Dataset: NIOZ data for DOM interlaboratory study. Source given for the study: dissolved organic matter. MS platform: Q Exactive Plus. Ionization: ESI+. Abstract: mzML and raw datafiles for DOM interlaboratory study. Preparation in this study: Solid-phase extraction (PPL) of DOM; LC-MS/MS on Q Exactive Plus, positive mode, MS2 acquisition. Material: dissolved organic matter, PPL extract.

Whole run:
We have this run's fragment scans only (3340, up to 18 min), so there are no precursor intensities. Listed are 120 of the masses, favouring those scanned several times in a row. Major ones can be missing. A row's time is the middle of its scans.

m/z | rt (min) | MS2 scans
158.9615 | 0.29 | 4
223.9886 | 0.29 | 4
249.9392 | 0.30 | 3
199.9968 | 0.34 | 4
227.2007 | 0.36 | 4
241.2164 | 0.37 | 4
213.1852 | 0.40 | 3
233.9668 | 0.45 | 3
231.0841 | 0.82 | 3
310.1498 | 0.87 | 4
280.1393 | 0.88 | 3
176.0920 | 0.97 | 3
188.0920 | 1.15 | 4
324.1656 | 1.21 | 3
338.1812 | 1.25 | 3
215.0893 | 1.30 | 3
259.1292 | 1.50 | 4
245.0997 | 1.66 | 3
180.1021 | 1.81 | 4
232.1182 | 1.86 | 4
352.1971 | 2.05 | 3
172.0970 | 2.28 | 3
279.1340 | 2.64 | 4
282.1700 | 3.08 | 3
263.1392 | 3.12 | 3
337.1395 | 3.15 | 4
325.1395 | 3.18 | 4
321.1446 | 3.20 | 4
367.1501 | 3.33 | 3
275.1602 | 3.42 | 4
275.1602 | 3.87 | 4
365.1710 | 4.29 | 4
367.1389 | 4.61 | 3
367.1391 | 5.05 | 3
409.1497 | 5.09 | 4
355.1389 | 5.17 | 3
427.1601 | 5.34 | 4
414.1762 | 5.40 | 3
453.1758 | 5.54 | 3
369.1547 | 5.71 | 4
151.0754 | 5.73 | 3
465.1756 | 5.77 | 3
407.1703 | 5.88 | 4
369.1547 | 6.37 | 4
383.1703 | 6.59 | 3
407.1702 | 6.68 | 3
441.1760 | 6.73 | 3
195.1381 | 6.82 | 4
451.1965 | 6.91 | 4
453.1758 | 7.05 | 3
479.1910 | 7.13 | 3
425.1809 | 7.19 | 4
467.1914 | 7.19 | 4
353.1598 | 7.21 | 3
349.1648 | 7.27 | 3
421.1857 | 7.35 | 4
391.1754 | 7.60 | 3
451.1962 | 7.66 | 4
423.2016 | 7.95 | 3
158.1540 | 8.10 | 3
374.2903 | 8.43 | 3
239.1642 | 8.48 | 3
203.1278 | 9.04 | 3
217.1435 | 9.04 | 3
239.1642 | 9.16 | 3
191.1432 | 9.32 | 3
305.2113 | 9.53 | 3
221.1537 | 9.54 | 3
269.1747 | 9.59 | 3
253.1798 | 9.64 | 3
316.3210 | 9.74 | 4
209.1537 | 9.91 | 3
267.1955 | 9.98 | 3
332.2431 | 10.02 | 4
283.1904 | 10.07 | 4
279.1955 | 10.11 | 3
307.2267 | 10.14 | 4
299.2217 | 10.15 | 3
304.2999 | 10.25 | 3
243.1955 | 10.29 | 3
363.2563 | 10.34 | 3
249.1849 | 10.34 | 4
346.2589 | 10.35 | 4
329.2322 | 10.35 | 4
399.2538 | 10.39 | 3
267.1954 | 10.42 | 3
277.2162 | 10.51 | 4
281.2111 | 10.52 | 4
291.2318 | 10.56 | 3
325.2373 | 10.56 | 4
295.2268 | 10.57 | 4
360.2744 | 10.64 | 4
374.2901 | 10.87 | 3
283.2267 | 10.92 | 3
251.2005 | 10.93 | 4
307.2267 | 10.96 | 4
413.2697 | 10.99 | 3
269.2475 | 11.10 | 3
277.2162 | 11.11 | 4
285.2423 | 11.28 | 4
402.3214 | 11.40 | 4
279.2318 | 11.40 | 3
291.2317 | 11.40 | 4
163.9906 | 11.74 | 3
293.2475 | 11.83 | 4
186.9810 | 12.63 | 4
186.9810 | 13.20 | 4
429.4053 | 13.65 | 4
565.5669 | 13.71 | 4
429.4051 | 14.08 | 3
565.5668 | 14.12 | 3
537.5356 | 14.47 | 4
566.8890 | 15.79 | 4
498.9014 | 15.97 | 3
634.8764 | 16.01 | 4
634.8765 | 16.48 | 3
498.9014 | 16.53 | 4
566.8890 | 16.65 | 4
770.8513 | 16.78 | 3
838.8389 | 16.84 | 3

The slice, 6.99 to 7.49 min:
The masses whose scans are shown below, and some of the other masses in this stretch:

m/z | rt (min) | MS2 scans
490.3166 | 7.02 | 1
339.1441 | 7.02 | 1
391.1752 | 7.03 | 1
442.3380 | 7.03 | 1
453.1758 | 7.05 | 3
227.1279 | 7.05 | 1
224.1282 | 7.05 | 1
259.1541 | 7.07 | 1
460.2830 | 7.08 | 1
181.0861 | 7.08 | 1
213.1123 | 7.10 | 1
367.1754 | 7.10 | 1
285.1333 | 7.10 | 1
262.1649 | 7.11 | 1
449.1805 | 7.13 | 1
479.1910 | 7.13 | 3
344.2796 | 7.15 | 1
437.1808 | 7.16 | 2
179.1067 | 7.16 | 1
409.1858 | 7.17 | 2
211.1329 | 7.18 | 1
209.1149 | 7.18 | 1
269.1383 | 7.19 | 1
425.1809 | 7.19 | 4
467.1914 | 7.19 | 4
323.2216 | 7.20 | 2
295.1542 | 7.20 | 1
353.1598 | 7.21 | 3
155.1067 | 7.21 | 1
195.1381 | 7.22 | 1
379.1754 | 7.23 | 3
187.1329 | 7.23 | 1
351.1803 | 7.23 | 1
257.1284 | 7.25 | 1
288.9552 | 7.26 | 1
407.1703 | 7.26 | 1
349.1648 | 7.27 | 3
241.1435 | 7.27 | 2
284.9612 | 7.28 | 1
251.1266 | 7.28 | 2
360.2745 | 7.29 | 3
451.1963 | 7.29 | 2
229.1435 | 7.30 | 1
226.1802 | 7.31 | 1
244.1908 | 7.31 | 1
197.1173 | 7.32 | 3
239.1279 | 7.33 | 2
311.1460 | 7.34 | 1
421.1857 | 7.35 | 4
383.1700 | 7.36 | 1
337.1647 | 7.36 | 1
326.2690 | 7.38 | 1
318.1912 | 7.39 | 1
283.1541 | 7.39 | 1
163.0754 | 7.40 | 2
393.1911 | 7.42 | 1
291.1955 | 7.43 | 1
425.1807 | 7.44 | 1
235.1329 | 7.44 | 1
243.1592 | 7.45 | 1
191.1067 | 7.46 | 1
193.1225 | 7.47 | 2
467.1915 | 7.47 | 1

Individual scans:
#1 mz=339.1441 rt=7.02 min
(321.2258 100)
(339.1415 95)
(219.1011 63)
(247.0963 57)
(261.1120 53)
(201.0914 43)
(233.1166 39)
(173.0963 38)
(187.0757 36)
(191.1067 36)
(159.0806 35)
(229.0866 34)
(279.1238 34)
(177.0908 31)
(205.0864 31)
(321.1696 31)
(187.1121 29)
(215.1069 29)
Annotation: Precursor loses C2H4O2 to 279.1238, C6H10O5 to 177.0908, C6H12O6 to 159.0806. By mass alone: 159.0806 C11H11O+.

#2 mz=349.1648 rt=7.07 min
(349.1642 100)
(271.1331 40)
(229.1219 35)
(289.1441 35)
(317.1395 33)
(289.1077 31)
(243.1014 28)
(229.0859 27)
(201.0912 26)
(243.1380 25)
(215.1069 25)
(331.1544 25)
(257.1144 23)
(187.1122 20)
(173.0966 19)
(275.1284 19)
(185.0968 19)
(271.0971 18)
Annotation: Composition C19H25O6+; not identified further. Estimated probability 1.00.
Annotated peaks: m/z 173.0966 C12H13O+; m/z 185.0968 C13H13O+; m/z 187.1122 C13H15O+; m/z 201.0912 C13H13O2+; m/z 215.1069 C14H15O2+; m/z 229.0859 C14H13O3+; m/z 243.1014 C15H15O3+; m/z 243.1380 C16H19O2+; m/z 271.0971 C16H15O4+; m/z 271.1331 C17H19O3+ (C2H6O3 lost); m/z 275.1284 C16H19O4+ (C3H6O2 lost); m/z 289.1077 C16H17O5+ (C3H8O lost); m/z 289.1441 C17H21O4+ (C2H4O2 lost); m/z 317.1395 C18H21O5+ (CH4O lost); m/z 331.1544 C19H23O5+ (H2O lost); m/z 349.1642 C19H25O6+ (precursor)

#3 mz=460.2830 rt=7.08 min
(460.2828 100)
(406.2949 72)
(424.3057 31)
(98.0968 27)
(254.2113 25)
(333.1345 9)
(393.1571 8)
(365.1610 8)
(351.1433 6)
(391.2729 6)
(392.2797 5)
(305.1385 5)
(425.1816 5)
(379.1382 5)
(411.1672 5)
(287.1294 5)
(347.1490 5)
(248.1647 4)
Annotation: By mass alone: 98.0968 C6H12N+.

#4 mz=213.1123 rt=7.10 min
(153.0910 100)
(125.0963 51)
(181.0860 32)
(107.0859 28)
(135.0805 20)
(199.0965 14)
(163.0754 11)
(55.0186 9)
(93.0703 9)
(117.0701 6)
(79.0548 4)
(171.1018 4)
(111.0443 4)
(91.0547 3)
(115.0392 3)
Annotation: Composition C11H17O4+; not identified further. May be an in-source fragment. Estimated probability 1.00.
Annotated peaks: m/z 55.0186 C3H3O+; m/z 79.0548 C6H7+; m/z 93.0703 C7H9+; m/z 107.0859 C8H11+; m/z 117.0701 C9H9+; m/z 125.0963 C8H13O+ (C3H4O3 lost); m/z 135.0805 C9H11O+ (C2H6O3 lost); m/z 153.0910 C9H13O2+ (C2H4O2 lost); m/z 163.0754 C10H11O2+; m/z 171.1018 C9H15O3+ (C2H2O lost); m/z 181.0860 C10H13O3+ (CH4O lost); m/z 199.0965 C10H15O4+ (CH2 lost)

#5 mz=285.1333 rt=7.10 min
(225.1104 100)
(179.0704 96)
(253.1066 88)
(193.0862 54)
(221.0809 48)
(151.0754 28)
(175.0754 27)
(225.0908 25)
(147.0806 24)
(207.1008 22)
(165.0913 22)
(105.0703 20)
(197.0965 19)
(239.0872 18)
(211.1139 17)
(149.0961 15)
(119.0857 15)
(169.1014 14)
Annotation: Ion C14H21O6+, likely [M+H]+ of C14H20O6; structure open. Estimated probability 0.96.
Annotated peaks: m/z 105.0703 C8H9+; m/z 119.0857 C9H11+; m/z 147.0806 C10H11O+; m/z 149.0961 C10H13O+; m/z 151.0754 C9H11O2+; m/z 165.0913 C10H13O2+; m/z 169.1014 C13H13+; m/z 175.0754 C11H11O2+; m/z 179.0704 C10H11O3+; m/z 193.0862 C11H13O3+ (C3H8O3 lost); m/z 221.0809 C12H13O4+

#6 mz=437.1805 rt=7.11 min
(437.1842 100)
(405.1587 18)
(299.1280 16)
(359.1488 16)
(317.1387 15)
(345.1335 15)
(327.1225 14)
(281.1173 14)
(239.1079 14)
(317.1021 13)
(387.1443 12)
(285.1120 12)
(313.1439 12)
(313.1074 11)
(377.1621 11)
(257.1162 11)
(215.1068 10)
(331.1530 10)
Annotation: Composition C22H29O9+; not identified further. Estimated probability 0.99.
Annotated peaks: m/z 215.1068 C14H15O2+; m/z 239.1079 C16H15O2+; m/z 299.1280 C18H19O4+; m/z 313.1439 C19H21O4+; m/z 317.1021 C17H17O6+; m/z 317.1387 C18H21O5+; m/z 345.1335 C19H21O6+ (C3H8O3 lost); m/z 359.1488 C20H23O6+ (C2H6O3 lost); m/z 387.1443 C21H23O7+; m/z 437.1842 C22H29O9+ (precursor)

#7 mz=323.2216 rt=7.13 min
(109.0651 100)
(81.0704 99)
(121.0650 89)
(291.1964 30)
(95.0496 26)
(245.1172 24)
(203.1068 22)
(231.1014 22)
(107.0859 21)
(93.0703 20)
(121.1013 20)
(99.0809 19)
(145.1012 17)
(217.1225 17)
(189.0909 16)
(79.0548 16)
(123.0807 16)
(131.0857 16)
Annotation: Composition C19H31O4+; not identified further. Estimated probability 0.99.
Annotated peaks: m/z 79.0548 C6H7+; m/z 81.0704 C6H9+; m/z 93.0703 C7H9+; m/z 95.0496 C6H7O+; m/z 99.0809 C6H11O+; m/z 107.0859 C8H11+; m/z 109.0651 C7H9O+; m/z 121.0650 C8H9O+; m/z 121.1013 C9H13+; m/z 123.0807 C8H11O+; m/z 131.0857 C10H11+; m/z 145.1012 C11H13+; m/z 291.1964 C18H27O3+ (CH4O lost)

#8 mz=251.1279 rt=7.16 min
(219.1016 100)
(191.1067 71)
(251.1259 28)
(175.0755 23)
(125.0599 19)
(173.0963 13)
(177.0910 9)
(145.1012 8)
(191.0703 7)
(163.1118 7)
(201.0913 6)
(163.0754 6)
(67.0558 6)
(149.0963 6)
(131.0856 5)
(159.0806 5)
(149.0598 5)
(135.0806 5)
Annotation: Composition C14H19O4+; not identified further. Estimated probability 1.00.
Annotated peaks: m/z 125.0599 C7H9O2+; m/z 131.0856 C10H11+; m/z 135.0806 C9H11O+; m/z 145.1012 C11H13+; m/z 149.0598 C9H9O2+; m/z 149.0963 C10H13O+; m/z 159.0806 C11H11O+ (C3H8O3 lost); m/z 163.0754 C10H11O2+ (C4H8O2 lost); m/z 163.1118 C11H15O+ (C3H4O3 lost); m/z 173.0963 C12H13O+ (C2H6O3 lost); m/z 175.0755 C11H11O2+ (C3H8O2 lost); m/z 177.0910 C11H13O2+ (C3H6O2 lost); m/z 191.0703 C11H11O3+ (C3H8O lost); m/z 191.1067 C12H15O2+ (C2H4O2 lost); m/z 201.0913 C13H13O2+; m/z 219.1016 C13H15O3+ (CH4O lost); m/z 251.1259 C14H19O4+ (precursor)

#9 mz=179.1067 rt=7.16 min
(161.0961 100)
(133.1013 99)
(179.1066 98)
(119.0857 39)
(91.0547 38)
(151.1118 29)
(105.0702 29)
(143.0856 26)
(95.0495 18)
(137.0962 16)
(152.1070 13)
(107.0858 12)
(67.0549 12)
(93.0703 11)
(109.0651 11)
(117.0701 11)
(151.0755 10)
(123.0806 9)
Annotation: Composition C11H15O2+; not identified further. Estimated probability 1.00.
Annotated peaks: m/z 67.0549 C5H7+; m/z 91.0547 C7H7+ (C4H8O2 lost); m/z 93.0703 C7H9+ (C4H6O2 lost); m/z 95.0495 C6H7O+ (C5H8O lost); m/z 105.0702 C8H9+ (C3H6O2 lost); m/z 107.0858 C8H11+ (C3H4O2 lost); m/z 109.0651 C7H9O+ (C4H6O lost); m/z 117.0701 C9H9+ (C2H6O2 lost); m/z 119.0857 C9H11+ (C2H4O2 lost); m/z 123.0806 C8H11O+ (C3H4O lost); m/z 133.1013 C10H13+ (CH2O2 lost); m/z 137.0962 C9H13O+ (C2H2O lost); m/z 143.0856 C11H11+ (2 H2O lost); m/z 151.0755 C9H11O2+ (C2H4 lost); m/z 151.1118 C10H15O+ (CO lost); m/z 161.0961 C11H13O+ (H2O lost); m/z 179.1066 C11H15O2+ (precursor)

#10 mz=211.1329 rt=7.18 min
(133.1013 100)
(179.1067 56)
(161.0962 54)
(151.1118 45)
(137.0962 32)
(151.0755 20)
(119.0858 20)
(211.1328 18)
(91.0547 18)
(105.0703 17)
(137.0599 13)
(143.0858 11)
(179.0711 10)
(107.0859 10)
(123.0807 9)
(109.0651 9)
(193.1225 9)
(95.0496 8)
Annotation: Composition C12H19O3+; not identified further. Estimated probability 1.00.
Annotated peaks: m/z 91.0547 C7H7+; m/z 95.0496 C6H7O+; m/z 105.0703 C8H9+; m/z 107.0859 C8H11+; m/z 109.0651 C7H9O+; m/z 119.0858 C9H11+ (C3H8O3 lost); m/z 123.0807 C8H11O+ (C4H8O2 lost); m/z 133.1013 C10H13+ (C2H6O3 lost); m/z 137.0599 C8H9O2+ (C4H10O lost); m/z 137.0962 C9H13O+ (C3H6O2 lost); m/z 143.0858 C11H11+; m/z 151.0755 C9H11O2+ (C3H8O lost); m/z 151.1118 C10H15O+ (C2H4O2 lost); m/z 161.0962 C11H13O+; m/z 179.1067 C11H15O2+ (CH4O lost); m/z 193.1225 C12H17O2+ (H2O lost); m/z 211.1328 C12H19O3+ (precursor)

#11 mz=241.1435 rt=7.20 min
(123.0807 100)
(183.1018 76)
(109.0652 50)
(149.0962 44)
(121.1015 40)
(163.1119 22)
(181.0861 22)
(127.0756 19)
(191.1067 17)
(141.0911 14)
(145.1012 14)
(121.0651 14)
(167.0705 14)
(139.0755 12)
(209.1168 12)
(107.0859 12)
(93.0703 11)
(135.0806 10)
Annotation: Composition C13H21O4+; not identified further. Estimated probability 1.00.
Annotated peaks: m/z 93.0703 C7H9+; m/z 107.0859 C8H11+; m/z 109.0652 C7H9O+; m/z 121.0651 C8H9O+; m/z 121.1015 C9H13+; m/z 123.0807 C8H11O+; m/z 127.0756 C7H11O2+; m/z 135.0806 C9H11O+; m/z 139.0755 C8H11O2+; m/z 141.0911 C8H13O2+; m/z 145.1012 C11H13+; m/z 149.0962 C10H13O+ (C3H8O3 lost); m/z 163.1119 C11H15O+ (C2H6O3 lost); m/z 167.0705 C9H11O3+ (C4H10O lost); m/z 181.0861 C10H13O3+ (C3H8O lost); m/z 183.1018 C10H15O3+ (C3H6O lost); m/z 191.1067 C12H15O2+

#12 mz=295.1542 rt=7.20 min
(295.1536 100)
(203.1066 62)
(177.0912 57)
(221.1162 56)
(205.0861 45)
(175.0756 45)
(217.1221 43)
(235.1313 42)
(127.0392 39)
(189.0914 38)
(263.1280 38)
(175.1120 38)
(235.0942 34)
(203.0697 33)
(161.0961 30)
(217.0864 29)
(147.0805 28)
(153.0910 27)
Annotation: Composition C16H23O5+; not identified further. Estimated probability 0.99.
Annotated peaks: m/z 127.0392 C6H7O3+; m/z 147.0805 C10H11O+; m/z 153.0910 C9H13O2+; m/z 161.0961 C11H13O+; m/z 175.0756 C11H11O2+; m/z 175.1120 C12H15O+; m/z 177.0912 C11H13O2+; m/z 189.0914 C12H13O2+; m/z 203.1066 C13H15O2+ (C3H8O3 lost); m/z 205.0861 C12H13O3+ (C4H10O2 lost); m/z 217.0864 C13H13O3+; m/z 217.1221 C14H17O2+ (C2H6O3 lost); m/z 263.1280 C15H19O4+ (CH4O lost); m/z 295.1536 C16H23O5+ (precursor)

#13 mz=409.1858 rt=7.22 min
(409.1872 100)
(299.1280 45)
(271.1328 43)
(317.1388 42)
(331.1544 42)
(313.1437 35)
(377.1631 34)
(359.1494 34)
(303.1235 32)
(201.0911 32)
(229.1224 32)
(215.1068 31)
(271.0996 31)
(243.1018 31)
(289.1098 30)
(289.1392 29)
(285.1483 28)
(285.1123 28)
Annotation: Ion C21H29O8+, likely [M+H]+ of C21H28O8; structure open. Estimated probability 0.94.
Annotated peaks: m/z 201.0911 C13H13O2+; m/z 215.1068 C14H15O2+; m/z 229.1224 C15H17O2+; m/z 243.1018 C15H15O3+; m/z 271.1328 C17H19O3+; m/z 299.1280 C18H19O4+; m/z 303.1235 C17H19O5+; m/z 313.1437 C19H21O4+; m/z 317.1388 C18H21O5+ (C3H8O3 lost); m/z 331.1544 C19H23O5+ (C2H6O3 lost); m/z 359.1494 C20H23O6+; m/z 409.1872 C21H29O8+ (precursor)

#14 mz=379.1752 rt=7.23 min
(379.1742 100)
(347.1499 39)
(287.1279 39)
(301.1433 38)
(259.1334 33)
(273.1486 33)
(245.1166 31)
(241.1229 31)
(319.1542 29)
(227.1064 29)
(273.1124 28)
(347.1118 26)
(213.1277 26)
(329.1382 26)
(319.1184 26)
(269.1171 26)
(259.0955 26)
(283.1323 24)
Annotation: Ion C20H27O7+, likely [M+H]+ of C20H26O7; structure open. Estimated probability 0.95.
Annotated peaks: m/z 213.1277 C15H17O+; m/z 227.1064 C15H15O2+; m/z 241.1229 C16H17O2+; m/z 259.1334 C16H19O3+; m/z 269.1171 C17H17O3+; m/z 273.1124 C16H17O4+; m/z 273.1486 C17H21O3+; m/z 287.1279 C17H19O4+ (C3H8O3 lost); m/z 301.1433 C18H21O4+ (C2H6O3 lost); m/z 319.1184 C17H19O6+ (C3H8O lost); m/z 319.1542 C18H23O5+ (C2H4O2 lost); m/z 347.1499 C19H23O6+ (CH4O lost); m/z 379.1742 C20H27O7+ (precursor)

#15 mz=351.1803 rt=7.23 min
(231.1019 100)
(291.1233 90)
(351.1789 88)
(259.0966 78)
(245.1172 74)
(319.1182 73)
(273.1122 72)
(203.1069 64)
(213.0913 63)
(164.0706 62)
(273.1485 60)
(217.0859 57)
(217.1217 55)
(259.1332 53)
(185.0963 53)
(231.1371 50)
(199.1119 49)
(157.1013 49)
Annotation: Composition C19H27O6+; not identified further. Estimated probability 0.97.
Annotated peaks: m/z 157.1013 C12H13+; m/z 185.0963 C13H13O+; m/z 199.1119 C14H15O+; m/z 203.1069 C13H15O2+; m/z 217.0859 C13H13O3+; m/z 231.1019 C14H15O3+; m/z 245.1172 C15H17O3+; m/z 259.1332 C16H19O3+ (C3H8O3 lost); m/z 273.1122 C16H17O4+; m/z 273.1485 C17H21O3+ (C2H6O3 lost); m/z 291.1233 C16H19O5+ (C3H8O lost); m/z 351.1789 C19H27O6+ (precursor)

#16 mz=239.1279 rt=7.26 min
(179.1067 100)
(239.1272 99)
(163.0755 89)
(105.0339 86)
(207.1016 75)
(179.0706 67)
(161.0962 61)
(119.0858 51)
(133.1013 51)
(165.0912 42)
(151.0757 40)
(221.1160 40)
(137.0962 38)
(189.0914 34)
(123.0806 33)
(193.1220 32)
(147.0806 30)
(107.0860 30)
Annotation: Ion C13H19O4+, likely [M+H]+ of C13H18O4; structure open. Estimated probability 0.84.
Annotated peaks: m/z 105.0339 C7H5O+; m/z 107.0860 C8H11+; m/z 119.0858 C9H11+; m/z 123.0806 C8H11O+; m/z 133.1013 C10H13+; m/z 137.0962 C9H13O+; m/z 147.0806 C10H11O+ (C3H8O3 lost); m/z 151.0757 C9H11O2+ (C4H8O2 lost); m/z 161.0962 C11H13O+ (C2H6O3 lost); m/z 163.0755 C10H11O2+ (C3H8O2 lost); m/z 165.0912 C10H13O2+ (C3H6O2 lost); m/z 179.0706 C10H11O3+ (C3H8O lost); m/z 179.1067 C11H15O2+ (C2H4O2 lost); m/z 189.0914 C12H13O2+; m/z 193.1220 C12H17O2+ (CH2O2 lost); m/z 207.1016 C12H15O3+ (CH4O lost); m/z 239.1272 C13H19O4+ (precursor)

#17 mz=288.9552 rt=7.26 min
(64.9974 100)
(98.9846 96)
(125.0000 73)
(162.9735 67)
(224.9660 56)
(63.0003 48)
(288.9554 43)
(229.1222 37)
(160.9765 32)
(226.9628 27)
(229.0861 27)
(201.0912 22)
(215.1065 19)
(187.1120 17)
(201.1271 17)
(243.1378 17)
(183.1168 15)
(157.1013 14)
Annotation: No annotation.

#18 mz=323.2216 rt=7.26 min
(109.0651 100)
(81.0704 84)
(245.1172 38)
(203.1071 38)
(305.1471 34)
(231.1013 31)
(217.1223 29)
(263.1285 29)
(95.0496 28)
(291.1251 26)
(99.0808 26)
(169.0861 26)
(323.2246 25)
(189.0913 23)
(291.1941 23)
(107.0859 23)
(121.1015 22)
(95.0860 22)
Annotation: Composition C19H31O4+; not identified further. Estimated probability 0.99.
Annotated peaks: m/z 81.0704 C6H9+; m/z 95.0496 C6H7O+; m/z 95.0860 C7H11+; m/z 99.0808 C6H11O+; m/z 107.0859 C8H11+; m/z 109.0651 C7H9O+; m/z 121.1015 C9H13+; m/z 169.0861 C9H13O3+; m/z 323.2246 C19H31O4+ (precursor)

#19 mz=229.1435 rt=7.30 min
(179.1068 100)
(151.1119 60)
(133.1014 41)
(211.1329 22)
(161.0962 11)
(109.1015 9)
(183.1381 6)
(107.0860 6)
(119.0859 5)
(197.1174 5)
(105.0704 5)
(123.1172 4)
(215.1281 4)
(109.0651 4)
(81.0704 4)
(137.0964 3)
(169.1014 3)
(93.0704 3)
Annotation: Ion C12H21O4+, likely [M+H]+ of C12H20O4; structure open. Estimated probability 0.98.
Annotated peaks: m/z 105.0704 C8H9+; m/z 107.0860 C8H11+; m/z 109.1015 C8H13+; m/z 119.0859 C9H11+; m/z 123.1172 C9H15+; m/z 133.1014 C10H13+; m/z 151.1119 C10H15O+ (C2H6O3 lost); m/z 161.0962 C11H13O+; m/z 179.1068 C11H15O2+; m/z 183.1381 C11H19O2+ (CH2O2 lost); m/z 197.1174 C11H17O3+ (CH4O lost); m/z 211.1329 C12H19O3+ (H2O lost)

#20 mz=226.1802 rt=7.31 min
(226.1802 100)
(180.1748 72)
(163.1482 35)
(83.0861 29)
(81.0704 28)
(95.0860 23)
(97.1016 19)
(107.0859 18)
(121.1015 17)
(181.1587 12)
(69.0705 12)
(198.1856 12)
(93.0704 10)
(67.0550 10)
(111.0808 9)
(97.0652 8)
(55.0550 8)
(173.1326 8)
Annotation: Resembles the [M+H-H2O]+ spectrum of FA 13:1;O2 (m/z 227.1642); the precursor differs by +HN -O. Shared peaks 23, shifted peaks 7. Ion formula C13H24NO2+. Likely change: O replaced by NH (such as acid to amide). The formula is firmer than the structure.
Annotated peaks: m/z 55.0550 C4H7+; m/z 67.0550 C5H7+; m/z 69.0705 C5H9+; m/z 81.0704 C6H9+; m/z 83.0861 C6H11+; m/z 93.0704 C7H9+; m/z 95.0860 C7H11+; m/z 97.0652 C6H9O+; m/z 97.1016 C7H13+; m/z 107.0859 C8H11+; m/z 111.0808 C7H11O+; m/z 121.1015 C9H13+; m/z 163.1482 C12H19+ (CH5NO2 lost); m/z 180.1748 C12H22N+ (CH2O2 lost); m/z 181.1587 C12H21O+ (CH3NO lost); m/z 226.1802 C13H24NO2+ (precursor)

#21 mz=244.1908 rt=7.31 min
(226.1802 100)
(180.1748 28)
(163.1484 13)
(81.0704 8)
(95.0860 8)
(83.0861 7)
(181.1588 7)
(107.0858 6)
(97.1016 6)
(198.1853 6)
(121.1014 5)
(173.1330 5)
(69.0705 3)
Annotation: Ion C13H26NO3+, likely [M+H]+ of C13H25NO3; structure open. Estimated probability 0.99. Class: Fatty Acyls.
Ranked candidates for C13H25NO3 [M+H]+: 13-amino-13-oxotridecanoic acid, NC(=O)CCCCCCCCCCCC(=O)O (in silico) (21%); something else (79%)
Annotated peaks: m/z 81.0704 C6H9+; m/z 83.0861 C6H11+; m/z 95.0860 C7H11+; m/z 97.1016 C7H13+; m/z 107.0858 C8H11+; m/z 121.1014 C9H13+; m/z 163.1484 C12H19+; m/z 173.1330 C13H17+; m/z 180.1748 C12H22N+ (CH2O2 + H2O lost); m/z 181.1588 C12H21O+ (CH5NO2 lost); m/z 198.1853 C12H24NO+ (CH2O2 lost); m/z 226.1802 C13H24NO2+ (H2O lost)

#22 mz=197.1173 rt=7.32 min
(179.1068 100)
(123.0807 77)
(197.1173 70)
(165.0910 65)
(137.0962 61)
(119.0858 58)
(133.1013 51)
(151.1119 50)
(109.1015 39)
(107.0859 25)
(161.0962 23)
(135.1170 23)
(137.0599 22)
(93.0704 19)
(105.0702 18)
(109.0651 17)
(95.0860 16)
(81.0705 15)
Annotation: Composition C11H17O3+; not identified further. Estimated probability 1.00.
Annotated peaks: m/z 81.0705 C6H9+; m/z 93.0704 C7H9+; m/z 95.0860 C7H11+; m/z 105.0702 C8H9+ (C3H8O3 lost); m/z 107.0859 C8H11+ (C3H6O3 lost); m/z 109.0651 C7H9O+ (C4H8O2 lost); m/z 109.1015 C8H13+ (C3H4O3 lost); m/z 119.0858 C9H11+ (C2H6O3 lost); m/z 123.0807 C8H11O+ (C3H6O2 lost); m/z 133.1013 C10H13+ (CH2O2 + H2O lost); m/z 135.1170 C10H15+ (CH2O3 lost); m/z 137.0599 C8H9O2+ (C3H8O lost); m/z 137.0962 C9H13O+ (C2H4O2 lost); m/z 151.1119 C10H15O+ (CH2O2 lost); m/z 161.0962 C11H13O+ (2 H2O lost); m/z 165.0910 C10H13O2+ (CH4O lost); m/z 179.1068 C11H15O2+ (H2O lost); m/z 197.1173 C11H17O3+ (precursor)

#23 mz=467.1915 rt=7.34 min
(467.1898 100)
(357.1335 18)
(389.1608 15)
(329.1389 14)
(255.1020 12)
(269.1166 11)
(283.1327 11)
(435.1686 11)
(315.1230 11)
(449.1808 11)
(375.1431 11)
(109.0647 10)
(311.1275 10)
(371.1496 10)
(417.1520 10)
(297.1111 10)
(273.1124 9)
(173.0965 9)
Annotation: Composition C23H31O10+; not identified further. Estimated probability 1.00.
Annotated peaks: m/z 109.0647 C7H9O+; m/z 173.0965 C12H13O+; m/z 255.1020 C16H15O3+; m/z 273.1124 C16H17O4+; m/z 283.1327 C18H19O3+; m/z 315.1230 C18H19O5+; m/z 329.1389 C19H21O5+; m/z 357.1335 C20H21O6+; m/z 371.1496 C21H23O6+; m/z 389.1608 C21H25O7+ (C2H6O3 lost); m/z 449.1808 C23H29O9+ (H2O lost); m/z 467.1898 C23H31O10+ (precursor)

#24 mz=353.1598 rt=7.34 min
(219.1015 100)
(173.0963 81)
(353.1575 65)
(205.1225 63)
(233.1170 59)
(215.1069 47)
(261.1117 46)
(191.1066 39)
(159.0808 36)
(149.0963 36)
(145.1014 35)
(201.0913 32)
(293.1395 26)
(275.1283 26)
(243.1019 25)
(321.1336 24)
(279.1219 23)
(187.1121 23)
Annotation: Precursor loses CH4O to 321.1336, C2H4O2 to 293.1395, C6H10O5 to 191.1066, C6H12O6 to 173.0963. By mass alone: 149.0963 C10H13O+, 145.1014 C11H13+.

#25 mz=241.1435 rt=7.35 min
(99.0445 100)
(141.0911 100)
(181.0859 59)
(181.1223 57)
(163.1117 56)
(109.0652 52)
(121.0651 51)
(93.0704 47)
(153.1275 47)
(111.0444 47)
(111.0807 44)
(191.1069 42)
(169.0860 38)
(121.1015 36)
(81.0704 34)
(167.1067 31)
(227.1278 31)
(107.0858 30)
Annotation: Composition C13H21O4+; not identified further. Estimated probability 0.99.
Annotated peaks: m/z 81.0704 C6H9+; m/z 93.0704 C7H9+; m/z 99.0445 C5H7O2+; m/z 107.0858 C8H11+; m/z 109.0652 C7H9O+; m/z 111.0444 C6H7O2+; m/z 111.0807 C7H11O+; m/z 121.0651 C8H9O+; m/z 121.1015 C9H13+; m/z 141.0911 C8H13O2+; m/z 153.1275 C10H17O+ (C3H4O3 lost); m/z 163.1117 C11H15O+ (C2H6O3 lost); m/z 167.1067 C10H15O2+ (C3H6O2 lost); m/z 169.0860 C9H13O3+ (C4H8O lost); m/z 181.0859 C10H13O3+ (C3H8O lost); m/z 181.1223 C11H17O2+ (C2H4O2 lost); m/z 191.1069 C12H15O2+; m/z 227.1278 C12H19O4+ (CH2 lost)

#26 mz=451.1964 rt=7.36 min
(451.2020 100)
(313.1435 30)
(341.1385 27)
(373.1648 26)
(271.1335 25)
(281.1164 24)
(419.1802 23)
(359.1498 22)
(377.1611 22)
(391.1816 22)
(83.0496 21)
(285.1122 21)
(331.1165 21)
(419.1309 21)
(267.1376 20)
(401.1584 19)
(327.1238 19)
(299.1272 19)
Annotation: Composition C23H31O9+; not identified further. Estimated probability 0.94.
Annotated peaks: m/z 83.0496 C5H7O+; m/z 271.1335 C17H19O3+; m/z 285.1122 C17H17O4+; m/z 313.1435 C19H21O4+; m/z 341.1385 C20H21O5+; m/z 359.1498 C20H23O6+ (C3H8O3 lost); m/z 373.1648 C21H25O6+ (C2H6O3 lost); m/z 377.1611 C20H25O7+ (C3H6O2 lost); m/z 451.2020 C23H31O9+ (precursor)

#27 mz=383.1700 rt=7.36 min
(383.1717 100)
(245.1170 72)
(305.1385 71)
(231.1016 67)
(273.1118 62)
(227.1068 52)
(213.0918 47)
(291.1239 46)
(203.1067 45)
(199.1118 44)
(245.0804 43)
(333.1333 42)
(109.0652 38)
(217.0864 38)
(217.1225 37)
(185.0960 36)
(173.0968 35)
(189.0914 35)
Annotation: Ion C19H27O8+, likely [M+H]+ of C19H26O8; structure open. Estimated probability 0.95.
Annotated peaks: m/z 109.0652 C7H9O+; m/z 173.0968 C12H13O+; m/z 185.0960 C13H13O+; m/z 189.0914 C12H13O2+; m/z 199.1118 C14H15O+; m/z 203.1067 C13H15O2+; m/z 217.0864 C13H13O3+; m/z 217.1225 C14H17O2+; m/z 231.1016 C14H15O3+; m/z 245.1170 C15H17O3+; m/z 291.1239 C16H19O5+ (C3H8O3 lost); m/z 305.1385 C17H21O5+ (C2H6O3 lost); m/z 333.1333 C18H21O6+; m/z 383.1717 C19H27O8+ (precursor)

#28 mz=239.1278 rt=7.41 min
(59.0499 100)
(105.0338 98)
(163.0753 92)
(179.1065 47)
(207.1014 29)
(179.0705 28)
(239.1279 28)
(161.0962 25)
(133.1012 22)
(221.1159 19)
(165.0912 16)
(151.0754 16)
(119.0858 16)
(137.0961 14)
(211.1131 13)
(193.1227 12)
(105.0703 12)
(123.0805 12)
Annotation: Ion C13H19O4+, likely [M+H]+ of C13H18O4; structure open. Estimated probability 0.92.
Annotated peaks: m/z 59.0499 C3H7O+; m/z 105.0338 C7H5O+; m/z 105.0703 C8H9+; m/z 119.0858 C9H11+; m/z 123.0805 C8H11O+; m/z 133.1012 C10H13+; m/z 137.0961 C9H13O+; m/z 151.0754 C9H11O2+ (C4H8O2 lost); m/z 161.0962 C11H13O+ (C2H6O3 lost); m/z 163.0753 C10H11O2+ (C3H8O2 lost); m/z 165.0912 C10H13O2+ (C3H6O2 lost); m/z 179.0705 C10H11O3+ (C3H8O lost); m/z 179.1065 C11H15O2+ (C2H4O2 lost); m/z 193.1227 C12H17O2+ (CH2O2 lost); m/z 207.1014 C12H15O3+ (CH4O lost); m/z 239.1279 C13H19O4+ (precursor)

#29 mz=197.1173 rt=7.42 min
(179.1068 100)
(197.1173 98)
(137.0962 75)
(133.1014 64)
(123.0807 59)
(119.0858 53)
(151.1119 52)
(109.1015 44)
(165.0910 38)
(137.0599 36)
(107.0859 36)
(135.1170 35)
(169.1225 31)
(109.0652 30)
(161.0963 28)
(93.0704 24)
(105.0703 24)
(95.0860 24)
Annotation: Composition C11H17O3+; not identified further. Estimated probability 1.00.
Annotated peaks: m/z 93.0704 C7H9+; m/z 95.0860 C7H11+; m/z 105.0703 C8H9+ (C3H8O3 lost); m/z 107.0859 C8H11+ (C3H6O3 lost); m/z 109.0652 C7H9O+ (C4H8O2 lost); m/z 109.1015 C8H13+ (C3H4O3 lost); m/z 119.0858 C9H11+ (C2H6O3 lost); m/z 123.0807 C8H11O+ (C3H6O2 lost); m/z 133.1014 C10H13+ (CH2O2 + H2O lost); m/z 135.1170 C10H15+ (CH2O3 lost); m/z 137.0599 C8H9O2+ (C3H8O lost); m/z 137.0962 C9H13O+ (C2H4O2 lost); m/z 151.1119 C10H15O+ (CH2O2 lost); m/z 161.0963 C11H13O+ (2 H2O lost); m/z 165.0910 C10H13O2+ (CH4O lost); m/z 169.1225 C10H17O2+ (CO lost); m/z 179.1068 C11H15O2+ (H2O lost); m/z 197.1173 C11H17O3+ (precursor)

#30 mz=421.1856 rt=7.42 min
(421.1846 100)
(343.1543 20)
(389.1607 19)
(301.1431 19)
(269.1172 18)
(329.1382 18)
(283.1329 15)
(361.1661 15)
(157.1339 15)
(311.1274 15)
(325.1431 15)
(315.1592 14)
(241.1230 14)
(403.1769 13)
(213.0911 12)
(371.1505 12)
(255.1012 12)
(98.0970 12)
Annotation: Ion C22H29O8+, likely [M+H]+ of C22H28O8; structure open. Estimated probability 0.85.
Annotated peaks: m/z 213.0911 C14H13O2+; m/z 241.1230 C16H17O2+; m/z 269.1172 C17H17O3+; m/z 283.1329 C18H19O3+; m/z 315.1592 C19H23O4+; m/z 343.1543 C20H23O5+ (C2H6O3 lost); m/z 361.1661 C20H25O6+ (C2H4O2 lost); m/z 371.1505 C21H23O6+; m/z 389.1607 C21H25O7+ (CH4O lost); m/z 403.1769 C22H27O7+ (H2O lost); m/z 421.1846 C22H29O8+ (precursor)

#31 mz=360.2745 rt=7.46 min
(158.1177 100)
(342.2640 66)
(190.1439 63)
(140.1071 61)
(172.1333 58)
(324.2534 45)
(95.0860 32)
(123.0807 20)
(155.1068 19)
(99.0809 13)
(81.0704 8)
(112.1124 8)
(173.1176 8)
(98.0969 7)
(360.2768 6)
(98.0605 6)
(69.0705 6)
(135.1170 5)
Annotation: Ion C19H38NO5+, likely [M+H]+ of C19H37NO5; structure open. Estimated probability 0.98.
Annotated peaks: m/z 69.0705 C5H9+; m/z 81.0704 C6H9+; m/z 95.0860 C7H11+; m/z 98.0605 C5H8NO+; m/z 98.0969 C6H12N+; m/z 99.0809 C6H11O+; m/z 112.1124 C7H14N+; m/z 123.0807 C8H11O+; m/z 135.1170 C10H15+; m/z 140.1071 C8H14NO+; m/z 155.1068 C9H15O2+; m/z 158.1177 C8H16NO2+; m/z 172.1333 C9H18NO2+; m/z 173.1176 C9H17O3+; m/z 190.1439 C9H20NO3+; m/z 324.2534 C19H34NO3+ (2 H2O lost); m/z 342.2640 C19H36NO4+ (H2O lost); m/z 360.2768 C19H38NO5+ (precursor)

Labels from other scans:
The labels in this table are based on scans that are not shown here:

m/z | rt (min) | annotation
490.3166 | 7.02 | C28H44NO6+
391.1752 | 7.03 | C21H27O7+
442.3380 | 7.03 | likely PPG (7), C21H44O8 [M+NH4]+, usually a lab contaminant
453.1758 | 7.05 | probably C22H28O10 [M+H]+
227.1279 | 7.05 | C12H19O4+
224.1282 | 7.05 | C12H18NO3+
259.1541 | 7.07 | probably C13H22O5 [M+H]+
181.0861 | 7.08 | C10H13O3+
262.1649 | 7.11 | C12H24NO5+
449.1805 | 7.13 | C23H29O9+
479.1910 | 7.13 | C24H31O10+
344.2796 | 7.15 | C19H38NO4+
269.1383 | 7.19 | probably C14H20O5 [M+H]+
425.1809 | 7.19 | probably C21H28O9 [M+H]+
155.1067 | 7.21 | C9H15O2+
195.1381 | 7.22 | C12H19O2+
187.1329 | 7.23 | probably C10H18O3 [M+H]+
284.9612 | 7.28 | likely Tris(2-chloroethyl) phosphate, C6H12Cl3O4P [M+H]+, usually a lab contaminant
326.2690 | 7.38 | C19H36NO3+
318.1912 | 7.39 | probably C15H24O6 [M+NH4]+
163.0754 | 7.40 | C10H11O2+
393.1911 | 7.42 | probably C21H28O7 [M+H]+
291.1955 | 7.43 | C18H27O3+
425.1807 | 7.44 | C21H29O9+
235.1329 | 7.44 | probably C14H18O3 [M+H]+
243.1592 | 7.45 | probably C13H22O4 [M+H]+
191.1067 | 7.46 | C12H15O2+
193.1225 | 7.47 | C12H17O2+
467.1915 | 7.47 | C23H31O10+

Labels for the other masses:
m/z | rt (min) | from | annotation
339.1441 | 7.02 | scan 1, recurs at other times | unassigned (perhaps background, or a peak's tail)
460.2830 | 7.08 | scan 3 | unassigned
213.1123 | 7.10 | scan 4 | C11H17O4+
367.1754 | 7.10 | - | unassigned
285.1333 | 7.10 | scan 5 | probably C14H20O6 [M+H]+
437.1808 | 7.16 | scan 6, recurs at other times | C22H29O9+ (perhaps background, or a peak's tail)
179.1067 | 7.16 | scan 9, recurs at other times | C11H15O2+ (perhaps background, or a peak's tail)
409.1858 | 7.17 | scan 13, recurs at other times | probably C21H28O8 [M+H]+ (perhaps background, or a peak's tail)
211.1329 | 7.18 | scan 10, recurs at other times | C12H19O3+ (perhaps background, or a peak's tail)
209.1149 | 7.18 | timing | probably [M+Na]+ of the molecule that gives 187.1329 (C10H18O3)
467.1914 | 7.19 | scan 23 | C23H31O10+
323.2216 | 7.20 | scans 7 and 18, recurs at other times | C19H31O4+ (perhaps background, or a peak's tail)
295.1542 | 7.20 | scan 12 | C16H23O5+
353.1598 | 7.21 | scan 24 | unassigned
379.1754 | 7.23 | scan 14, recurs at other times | probably C20H26O7 [M+H]+ (perhaps background, or a peak's tail)
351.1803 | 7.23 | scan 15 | C19H27O6+
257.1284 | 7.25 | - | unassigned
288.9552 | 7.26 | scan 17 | unassigned
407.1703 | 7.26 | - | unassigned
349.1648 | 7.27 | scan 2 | C19H25O6+
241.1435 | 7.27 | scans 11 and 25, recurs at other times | C13H21O4+ (perhaps background, or a peak's tail)
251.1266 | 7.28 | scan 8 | C14H19O4+
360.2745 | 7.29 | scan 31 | probably C19H37NO5 [M+H]+
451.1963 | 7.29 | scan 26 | C23H31O9+
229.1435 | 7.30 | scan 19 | probably C12H20O4 [M+H]+
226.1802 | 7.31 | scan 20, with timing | probably [M+H-H2O]+ of the molecule that gives 244.1908 (C13H25NO3)
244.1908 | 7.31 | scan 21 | probably C13H25NO3 [M+H]+
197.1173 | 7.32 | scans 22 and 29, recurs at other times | C11H17O3+ (perhaps background, or a peak's tail)
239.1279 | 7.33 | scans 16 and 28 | probably C13H18O4 [M+H]+
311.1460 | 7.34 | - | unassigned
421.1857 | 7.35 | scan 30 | probably C22H28O8 [M+H]+
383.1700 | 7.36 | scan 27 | probably C19H26O8 [M+H]+
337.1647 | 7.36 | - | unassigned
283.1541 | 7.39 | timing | probably [M+H-H2O]+ of the molecule that gives 318.1912 (C15H24O6)

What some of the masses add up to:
- At 7.23 min, 2 masses probably come from one molecule, C10H18O3: 187.1329 [M+H]+ and 209.1149 [M+Na]+.
- At 7.31 min, 2 masses probably come from one molecule, C13H25NO3: 244.1908 [M+H]+ and 226.1802 [M+H-H2O]+.
- At 7.39 min, 2 masses probably come from one molecule, C15H24O6: 318.1912 [M+NH4]+ and 283.1541 [M+H-H2O]+.